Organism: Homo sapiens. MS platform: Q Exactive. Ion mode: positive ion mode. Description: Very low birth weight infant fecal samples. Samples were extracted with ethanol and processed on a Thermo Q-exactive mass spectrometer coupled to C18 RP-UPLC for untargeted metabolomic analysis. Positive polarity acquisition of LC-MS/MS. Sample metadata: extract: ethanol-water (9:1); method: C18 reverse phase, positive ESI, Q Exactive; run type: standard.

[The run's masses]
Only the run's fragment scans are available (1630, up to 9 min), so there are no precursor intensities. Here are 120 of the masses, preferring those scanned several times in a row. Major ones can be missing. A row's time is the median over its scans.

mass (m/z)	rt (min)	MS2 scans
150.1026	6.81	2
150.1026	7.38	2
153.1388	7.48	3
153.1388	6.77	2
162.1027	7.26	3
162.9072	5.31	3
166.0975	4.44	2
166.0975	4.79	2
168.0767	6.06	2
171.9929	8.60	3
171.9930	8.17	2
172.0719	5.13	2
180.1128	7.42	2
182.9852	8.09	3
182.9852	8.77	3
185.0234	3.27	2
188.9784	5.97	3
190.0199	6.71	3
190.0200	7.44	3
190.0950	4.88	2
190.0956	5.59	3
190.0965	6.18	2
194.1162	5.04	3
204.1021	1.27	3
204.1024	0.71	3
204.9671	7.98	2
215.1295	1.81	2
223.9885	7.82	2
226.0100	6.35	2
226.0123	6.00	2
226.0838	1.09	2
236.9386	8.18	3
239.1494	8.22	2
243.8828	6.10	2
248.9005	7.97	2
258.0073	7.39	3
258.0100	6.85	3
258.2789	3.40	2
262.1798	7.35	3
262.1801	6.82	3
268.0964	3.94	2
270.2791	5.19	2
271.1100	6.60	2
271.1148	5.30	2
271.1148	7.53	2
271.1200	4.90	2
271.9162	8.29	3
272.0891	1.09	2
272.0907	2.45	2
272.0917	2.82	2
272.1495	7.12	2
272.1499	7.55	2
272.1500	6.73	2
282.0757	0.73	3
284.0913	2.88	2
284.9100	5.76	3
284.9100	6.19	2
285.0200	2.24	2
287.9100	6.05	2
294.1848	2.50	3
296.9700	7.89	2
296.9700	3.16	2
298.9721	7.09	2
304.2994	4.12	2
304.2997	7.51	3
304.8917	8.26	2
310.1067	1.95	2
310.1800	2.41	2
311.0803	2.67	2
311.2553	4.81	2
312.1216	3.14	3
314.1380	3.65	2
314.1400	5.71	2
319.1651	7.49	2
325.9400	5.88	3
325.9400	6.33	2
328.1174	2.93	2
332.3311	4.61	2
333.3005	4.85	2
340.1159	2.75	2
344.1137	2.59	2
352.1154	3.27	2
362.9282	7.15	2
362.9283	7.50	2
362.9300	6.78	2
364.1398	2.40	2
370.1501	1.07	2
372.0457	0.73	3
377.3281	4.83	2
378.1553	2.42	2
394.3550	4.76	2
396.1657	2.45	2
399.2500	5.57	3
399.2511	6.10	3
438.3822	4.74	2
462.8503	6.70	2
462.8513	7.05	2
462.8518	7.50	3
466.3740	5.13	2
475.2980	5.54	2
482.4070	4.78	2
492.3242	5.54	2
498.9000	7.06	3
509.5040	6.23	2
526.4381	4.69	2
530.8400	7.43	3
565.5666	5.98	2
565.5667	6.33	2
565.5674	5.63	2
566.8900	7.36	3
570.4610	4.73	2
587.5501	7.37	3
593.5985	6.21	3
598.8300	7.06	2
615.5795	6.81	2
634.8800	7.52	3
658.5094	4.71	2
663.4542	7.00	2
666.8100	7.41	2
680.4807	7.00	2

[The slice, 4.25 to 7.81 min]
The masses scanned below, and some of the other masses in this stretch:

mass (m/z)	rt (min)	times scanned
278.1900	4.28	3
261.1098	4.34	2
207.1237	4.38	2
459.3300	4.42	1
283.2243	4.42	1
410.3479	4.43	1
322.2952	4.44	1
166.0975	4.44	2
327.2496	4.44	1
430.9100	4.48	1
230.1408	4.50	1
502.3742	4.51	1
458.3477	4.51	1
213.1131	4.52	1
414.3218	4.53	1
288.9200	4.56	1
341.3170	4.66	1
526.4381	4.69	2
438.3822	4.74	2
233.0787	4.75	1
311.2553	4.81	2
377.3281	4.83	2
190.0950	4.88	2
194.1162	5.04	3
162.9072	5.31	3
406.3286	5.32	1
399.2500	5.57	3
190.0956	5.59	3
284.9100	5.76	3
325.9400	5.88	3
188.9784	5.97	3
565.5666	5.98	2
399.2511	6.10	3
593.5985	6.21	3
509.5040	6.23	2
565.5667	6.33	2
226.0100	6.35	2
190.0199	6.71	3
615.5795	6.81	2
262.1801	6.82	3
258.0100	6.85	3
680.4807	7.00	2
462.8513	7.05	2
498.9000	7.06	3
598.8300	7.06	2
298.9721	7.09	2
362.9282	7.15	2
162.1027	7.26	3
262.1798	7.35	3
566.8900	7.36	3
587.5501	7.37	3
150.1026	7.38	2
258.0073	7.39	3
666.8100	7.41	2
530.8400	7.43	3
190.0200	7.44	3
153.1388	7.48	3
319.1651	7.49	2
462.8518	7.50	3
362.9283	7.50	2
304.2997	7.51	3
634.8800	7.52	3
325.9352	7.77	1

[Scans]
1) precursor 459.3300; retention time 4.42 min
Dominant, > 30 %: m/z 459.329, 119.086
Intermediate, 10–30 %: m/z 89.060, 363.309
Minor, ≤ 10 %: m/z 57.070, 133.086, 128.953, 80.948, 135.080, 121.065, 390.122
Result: Tentatively CCCCCCCCCCCOCCOCCOCCOCCOCCOCCO or a related isomer (C23H48O7, [M+Na]+). (p = 0.57) Likely class: Organooxygen compounds. This ion alone may not settle the call.

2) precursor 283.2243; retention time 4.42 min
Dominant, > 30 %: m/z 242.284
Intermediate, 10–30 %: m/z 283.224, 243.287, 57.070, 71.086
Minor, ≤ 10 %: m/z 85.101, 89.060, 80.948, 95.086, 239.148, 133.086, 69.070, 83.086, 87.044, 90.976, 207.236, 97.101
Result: Small ions: 89.060 C4H9O2+, 85.101 C6H13+, 71.086 C5H11+, 57.070 C4H9+. No formula scored well. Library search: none.

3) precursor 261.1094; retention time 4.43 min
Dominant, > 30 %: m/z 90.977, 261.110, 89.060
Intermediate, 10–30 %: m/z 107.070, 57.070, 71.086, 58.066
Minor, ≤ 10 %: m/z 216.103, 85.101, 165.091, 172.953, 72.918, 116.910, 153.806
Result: Tentative composition C13H18NaO4+. A better scan would help confirm this.

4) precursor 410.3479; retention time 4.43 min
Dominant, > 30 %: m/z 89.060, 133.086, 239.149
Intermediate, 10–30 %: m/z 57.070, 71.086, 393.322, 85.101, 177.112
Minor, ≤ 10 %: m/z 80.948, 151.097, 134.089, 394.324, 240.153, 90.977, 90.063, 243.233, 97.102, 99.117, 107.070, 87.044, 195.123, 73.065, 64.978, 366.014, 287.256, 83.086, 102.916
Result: Losses from the precursor: NH3 to 393.322. Assigned ions: 393.322 C21H45O6+, 239.149 C10H23O6+, 71.086 C5H11+, 57.070 C4H9+. Tentatively 2-[2-[2-[2-(2-undecoxyethoxy)ethoxy]ethoxy]ethoxy]ethanol, CCCCCCCCCCCOCCOCCOCCOCCOCCO or a related isomer (C21H44O6, [M+NH4]+). (p = 0.57)

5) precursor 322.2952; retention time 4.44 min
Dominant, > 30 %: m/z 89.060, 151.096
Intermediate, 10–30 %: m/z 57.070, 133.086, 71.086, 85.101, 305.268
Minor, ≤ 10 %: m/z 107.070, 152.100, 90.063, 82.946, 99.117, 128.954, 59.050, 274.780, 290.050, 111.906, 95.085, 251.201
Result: Losses from the precursor: NH3 to 305.268. Fragments: 305.268 C17H37O4+, 151.096 C6H15O4+, 107.070 C4H11O3+, 85.101 C6H13+, 71.086 C5H11+, 57.070 C4H9+. [M+NH4]+ of C17H36O4; probably 2-[2-(2-undecoxyethoxy)ethoxy]ethanol, CCCCCCCCCCCOCCOCCOCCO or a near isomer. (p = 0.72)

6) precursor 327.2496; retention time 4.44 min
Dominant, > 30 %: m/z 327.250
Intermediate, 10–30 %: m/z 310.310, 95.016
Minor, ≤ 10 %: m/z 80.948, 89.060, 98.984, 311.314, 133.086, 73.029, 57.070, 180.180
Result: Comes out with scan 5, and together they fit one molecule, C17H36O4, as [M+NH4]+ there and [M+Na]+ here. So this ion is probably C17H36NaO4+.

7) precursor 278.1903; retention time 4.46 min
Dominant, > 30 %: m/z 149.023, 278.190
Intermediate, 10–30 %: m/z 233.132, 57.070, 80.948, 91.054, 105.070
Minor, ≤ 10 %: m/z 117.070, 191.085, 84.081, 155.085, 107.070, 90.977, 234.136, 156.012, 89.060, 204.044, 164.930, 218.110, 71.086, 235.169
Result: Losses from the precursor: C2H7N to 233.132. Assigned product ions: 233.132 C18H17+, 105.070 C8H9+, 91.054 C7H7+, 57.070 C4H9+. Ion formula C20H24N+; adduct and structure open. Much of the strong signal is not assigned to this ion.

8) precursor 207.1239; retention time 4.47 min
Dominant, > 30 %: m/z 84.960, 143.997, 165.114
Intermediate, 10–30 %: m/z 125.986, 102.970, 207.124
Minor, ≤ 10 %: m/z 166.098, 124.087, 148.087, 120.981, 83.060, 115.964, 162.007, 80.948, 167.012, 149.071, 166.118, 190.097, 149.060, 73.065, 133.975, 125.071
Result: Losses from the precursor: C2H2O to 165.114. Ion formula C10H15N4O+; adduct and structure open. A better scan would help confirm this. Much of the strong signal is not assigned to this ion.

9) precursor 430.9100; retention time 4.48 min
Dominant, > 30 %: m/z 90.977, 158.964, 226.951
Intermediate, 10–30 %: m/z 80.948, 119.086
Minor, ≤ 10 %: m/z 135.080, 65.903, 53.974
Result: Likely salt cluster ion. (p = 0.80)

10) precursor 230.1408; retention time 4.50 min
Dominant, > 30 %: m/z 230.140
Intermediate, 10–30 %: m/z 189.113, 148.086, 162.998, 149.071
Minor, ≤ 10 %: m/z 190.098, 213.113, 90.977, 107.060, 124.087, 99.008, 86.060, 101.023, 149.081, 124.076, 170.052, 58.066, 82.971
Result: Losses from the precursor: NH3 to 213.113. Tentative composition C12H16N5+. (p = 0.81) Likely class: Diazines.

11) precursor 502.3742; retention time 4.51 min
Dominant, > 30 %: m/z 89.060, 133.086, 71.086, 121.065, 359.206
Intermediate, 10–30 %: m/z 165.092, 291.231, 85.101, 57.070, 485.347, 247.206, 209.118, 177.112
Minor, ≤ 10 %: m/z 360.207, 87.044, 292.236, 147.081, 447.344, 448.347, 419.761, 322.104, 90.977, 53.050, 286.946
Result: Losses from the precursor: NH3 to 485.347. Assigned product ions: 359.206 C18H31O7+, 121.065 C8H9O+, 71.086 C5H11+. Ion C27H52NO7+, likely [M+NH4]+ of C27H48O7; structure open. (p = 0.96). Likely class: Benzene and substituted derivatives.
Candidates for C27H48O7 [M+NH4]+, with the chance of each:
CCCCCCC(C)(C)c1ccc(OCCOCCOCCOCCOCCOCCO)cc1 0.21
CCCCCCCCCc1ccc(OCCOCCOCCOCCOCCOCCO)cc1 0.14
not listed 0.65

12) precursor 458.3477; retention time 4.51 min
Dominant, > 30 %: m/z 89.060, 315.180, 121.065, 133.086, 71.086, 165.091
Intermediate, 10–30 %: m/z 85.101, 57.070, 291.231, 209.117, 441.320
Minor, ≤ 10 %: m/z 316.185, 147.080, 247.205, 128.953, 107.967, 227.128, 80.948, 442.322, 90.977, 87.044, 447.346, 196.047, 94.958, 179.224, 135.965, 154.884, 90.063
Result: Losses from the precursor: NH3 to 441.320. Assigned product ions: 315.180 C16H27O6+, 165.091 C10H13O2+, 121.065 C8H9O+, 71.086 C5H11+. Ion C25H48NO6+, likely [M+NH4]+ of C25H44O6; structure open. (p = 0.96).
Candidates for C25H44O6 [M+NH4]+, with the chance of each:
CCCCCCC(C)(C)c1ccc(OCCOCCOCCOCCOCCO)cc1 0.28
CCCCCCCCCc1ccc(OCCOCCOCCOCCOCCO)cc1 0.14
not listed 0.58

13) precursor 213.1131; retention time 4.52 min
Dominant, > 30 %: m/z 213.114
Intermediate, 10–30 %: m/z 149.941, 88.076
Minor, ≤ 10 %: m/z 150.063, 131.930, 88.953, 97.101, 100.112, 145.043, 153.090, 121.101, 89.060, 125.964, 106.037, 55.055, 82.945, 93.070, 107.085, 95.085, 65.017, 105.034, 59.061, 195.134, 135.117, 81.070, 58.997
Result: Losses from the precursor: C5H8O4 to 81.070. Tentative composition C11H17O4+. A better scan would help confirm this.

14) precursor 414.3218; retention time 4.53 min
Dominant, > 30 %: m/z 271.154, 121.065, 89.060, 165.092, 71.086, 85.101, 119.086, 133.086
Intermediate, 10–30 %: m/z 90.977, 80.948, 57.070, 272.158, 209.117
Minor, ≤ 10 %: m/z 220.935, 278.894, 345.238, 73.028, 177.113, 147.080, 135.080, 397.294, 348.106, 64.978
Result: Assigned product ions: 271.154 C14H23O5+, 165.092 C10H13O2+, 121.065 C8H9O+, 71.086 C5H11+. Tentatively nonoxynol 4, CCCCCCCCCc1ccc(OCCOCCOCCOCCO)cc1 or a related isomer (C23H40O5, [M+NH4]+). (p = 0.51)

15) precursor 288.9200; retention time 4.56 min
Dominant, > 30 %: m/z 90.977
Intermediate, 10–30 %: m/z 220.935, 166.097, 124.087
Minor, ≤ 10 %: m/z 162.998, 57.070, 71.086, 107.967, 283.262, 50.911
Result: Likely inorganic or metal-containing ion. (p = 0.80)

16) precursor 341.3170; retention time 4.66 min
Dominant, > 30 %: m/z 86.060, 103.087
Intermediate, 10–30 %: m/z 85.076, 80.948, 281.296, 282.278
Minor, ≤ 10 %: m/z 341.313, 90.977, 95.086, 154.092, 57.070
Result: Fragments: 282.278 C18H36NO+, 281.296 C18H37N2+, 103.087 C4H11N2O+, 86.060 C4H8NO+, 85.076 C4H9N2+. Ion C20H41N2O2+, likely [M+H]+ of C20H40N2O2; structure open. (p = 0.99).
Candidates for C20H40N2O2 [M+H]+, with the chance of each:
CCCCCCCCCCCCCCCC(=O)NCCNC(C)=O (in silico) 0.20
not listed 0.80

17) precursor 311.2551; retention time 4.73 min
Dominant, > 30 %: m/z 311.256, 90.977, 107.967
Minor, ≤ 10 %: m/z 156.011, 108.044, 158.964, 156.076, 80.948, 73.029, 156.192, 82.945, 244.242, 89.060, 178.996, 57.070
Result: Ion formula C17H36NaO3+; adduct and structure open. This ion alone may not settle the call.

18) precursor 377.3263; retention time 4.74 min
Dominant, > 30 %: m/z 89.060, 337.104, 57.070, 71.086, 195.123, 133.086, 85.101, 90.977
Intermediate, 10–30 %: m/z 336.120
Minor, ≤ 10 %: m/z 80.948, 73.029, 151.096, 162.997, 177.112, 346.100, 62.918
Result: Tentative composition C21H45O5+. A better scan would help confirm this. (p = 0.76)

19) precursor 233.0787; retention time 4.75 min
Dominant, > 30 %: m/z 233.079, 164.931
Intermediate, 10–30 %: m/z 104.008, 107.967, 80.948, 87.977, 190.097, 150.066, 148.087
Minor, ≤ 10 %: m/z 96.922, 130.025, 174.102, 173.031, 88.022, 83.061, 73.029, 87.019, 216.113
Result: Losses from the precursor: C6H10O4 to 87.019. Ion formula C11H14NaO4+; adduct and structure open. This ion alone may not settle the call.

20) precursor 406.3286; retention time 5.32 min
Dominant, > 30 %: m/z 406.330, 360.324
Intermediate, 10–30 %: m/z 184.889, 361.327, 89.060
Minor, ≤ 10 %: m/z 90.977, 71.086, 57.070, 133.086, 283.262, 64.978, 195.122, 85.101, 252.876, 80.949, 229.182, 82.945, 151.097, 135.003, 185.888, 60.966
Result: Ion C23H45NNaO3+, likely [M+Na]+ of C23H45NO3; structure open. This ion alone may not settle the call. (p = 0.91)

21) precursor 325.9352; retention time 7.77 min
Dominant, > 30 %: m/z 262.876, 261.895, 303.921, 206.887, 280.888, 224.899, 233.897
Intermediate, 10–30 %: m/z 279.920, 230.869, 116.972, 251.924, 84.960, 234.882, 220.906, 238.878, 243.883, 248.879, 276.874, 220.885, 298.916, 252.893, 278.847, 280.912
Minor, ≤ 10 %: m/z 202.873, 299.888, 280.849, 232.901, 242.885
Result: Likely inorganic or metal-containing ion. (p = 0.80)

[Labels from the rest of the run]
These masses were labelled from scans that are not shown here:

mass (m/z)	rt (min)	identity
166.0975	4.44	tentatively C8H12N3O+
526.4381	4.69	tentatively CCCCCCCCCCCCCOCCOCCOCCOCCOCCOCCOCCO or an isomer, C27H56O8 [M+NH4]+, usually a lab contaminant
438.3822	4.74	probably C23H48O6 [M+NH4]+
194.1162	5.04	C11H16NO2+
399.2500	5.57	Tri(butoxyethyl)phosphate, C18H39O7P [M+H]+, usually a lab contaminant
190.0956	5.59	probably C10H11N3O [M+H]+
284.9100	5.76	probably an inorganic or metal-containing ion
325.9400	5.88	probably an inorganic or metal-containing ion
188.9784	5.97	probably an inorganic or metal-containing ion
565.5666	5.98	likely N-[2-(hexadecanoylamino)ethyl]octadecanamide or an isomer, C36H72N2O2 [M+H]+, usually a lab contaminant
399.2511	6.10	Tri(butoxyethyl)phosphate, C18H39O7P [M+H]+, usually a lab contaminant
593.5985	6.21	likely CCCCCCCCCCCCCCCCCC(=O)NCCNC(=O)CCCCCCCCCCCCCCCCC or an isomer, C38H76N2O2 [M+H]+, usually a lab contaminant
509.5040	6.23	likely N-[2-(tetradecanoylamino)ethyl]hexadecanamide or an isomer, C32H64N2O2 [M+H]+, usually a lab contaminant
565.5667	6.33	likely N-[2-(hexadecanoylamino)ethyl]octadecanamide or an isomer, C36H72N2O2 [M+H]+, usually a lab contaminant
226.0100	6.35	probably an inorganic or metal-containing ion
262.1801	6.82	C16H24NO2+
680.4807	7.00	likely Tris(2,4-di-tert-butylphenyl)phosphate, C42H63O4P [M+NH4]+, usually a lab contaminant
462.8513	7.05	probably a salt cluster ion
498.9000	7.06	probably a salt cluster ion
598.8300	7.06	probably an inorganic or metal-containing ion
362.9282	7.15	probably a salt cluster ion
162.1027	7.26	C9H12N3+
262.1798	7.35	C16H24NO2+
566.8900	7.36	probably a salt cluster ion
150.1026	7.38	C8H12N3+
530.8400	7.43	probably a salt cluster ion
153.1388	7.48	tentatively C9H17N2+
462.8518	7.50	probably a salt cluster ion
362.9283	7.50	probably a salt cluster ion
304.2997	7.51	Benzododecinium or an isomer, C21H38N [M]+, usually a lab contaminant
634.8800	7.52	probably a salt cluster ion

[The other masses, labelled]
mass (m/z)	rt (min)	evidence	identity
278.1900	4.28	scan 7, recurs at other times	probably C20H24N+ (the spectrum may be mixed) (perhaps background, or a peak's tail)
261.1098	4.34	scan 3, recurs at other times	tentatively C13H18NaO4+ (perhaps background, or a peak's tail)
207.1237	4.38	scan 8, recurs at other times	probably C10H15N4O+ (the spectrum may be mixed) (perhaps background, or a peak's tail)
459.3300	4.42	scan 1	tentatively CCCCCCCCCCCOCCOCCOCCOCCOCCOCCO or an isomer, C23H48O7 [M+Na]+, usually a lab contaminant
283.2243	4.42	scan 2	unlabelled
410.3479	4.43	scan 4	tentatively 2-[2-[2-[2-(2-undecoxyethoxy)ethoxy]ethoxy]ethoxy]ethanol or an isomer, C21H44O6 [M+NH4]+, usually a lab contaminant
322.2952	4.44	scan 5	likely 2-[2-(2-undecoxyethoxy)ethoxy]ethanol or an isomer, C17H36O4 [M+NH4]+, usually a lab contaminant
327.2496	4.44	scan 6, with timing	probably [M+Na]+ of the molecule that gives 322.2952 (likely 2-[2-(2-undecoxyethoxy)ethoxy]ethanol or an isomer), usually a lab contaminant
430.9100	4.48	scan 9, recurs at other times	probably a salt cluster ion (perhaps background, or a peak's tail)
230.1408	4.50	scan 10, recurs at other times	tentatively C12H16N5+ (perhaps background, or a peak's tail)
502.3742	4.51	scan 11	probably C27H48O7 [M+NH4]+
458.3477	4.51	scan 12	probably C25H44O6 [M+NH4]+
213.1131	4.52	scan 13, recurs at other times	tentatively C11H17O4+ (perhaps background, or a peak's tail)
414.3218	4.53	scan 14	tentatively nonoxynol 4 or an isomer, C23H40O5 [M+NH4]+, usually a lab contaminant
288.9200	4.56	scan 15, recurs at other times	probably an inorganic or metal-containing ion (perhaps background, or a peak's tail)
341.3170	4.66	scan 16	probably C20H40N2O2 [M+H]+
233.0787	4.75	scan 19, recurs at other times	probably C11H14NaO4+ (perhaps background, or a peak's tail)
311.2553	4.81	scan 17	probably C17H36NaO3+
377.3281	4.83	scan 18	tentatively C21H45O5+
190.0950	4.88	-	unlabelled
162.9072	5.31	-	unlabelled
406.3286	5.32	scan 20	probably C23H45NO3 [M+Na]+
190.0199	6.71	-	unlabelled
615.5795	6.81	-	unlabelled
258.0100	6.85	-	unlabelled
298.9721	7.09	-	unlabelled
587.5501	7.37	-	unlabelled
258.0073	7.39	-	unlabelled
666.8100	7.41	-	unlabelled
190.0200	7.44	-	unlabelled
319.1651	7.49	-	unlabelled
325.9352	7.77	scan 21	probably an inorganic or metal-containing ion

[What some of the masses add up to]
- At 4.44 min, 2 masses probably come from one molecule, likely 2-[2-(2-undecoxyethoxy)ethoxy]ethanol or an isomer (C17H36O4), usually a lab contaminant: 322.2952 [M+NH4]+ and 327.2496 [M+Na]+.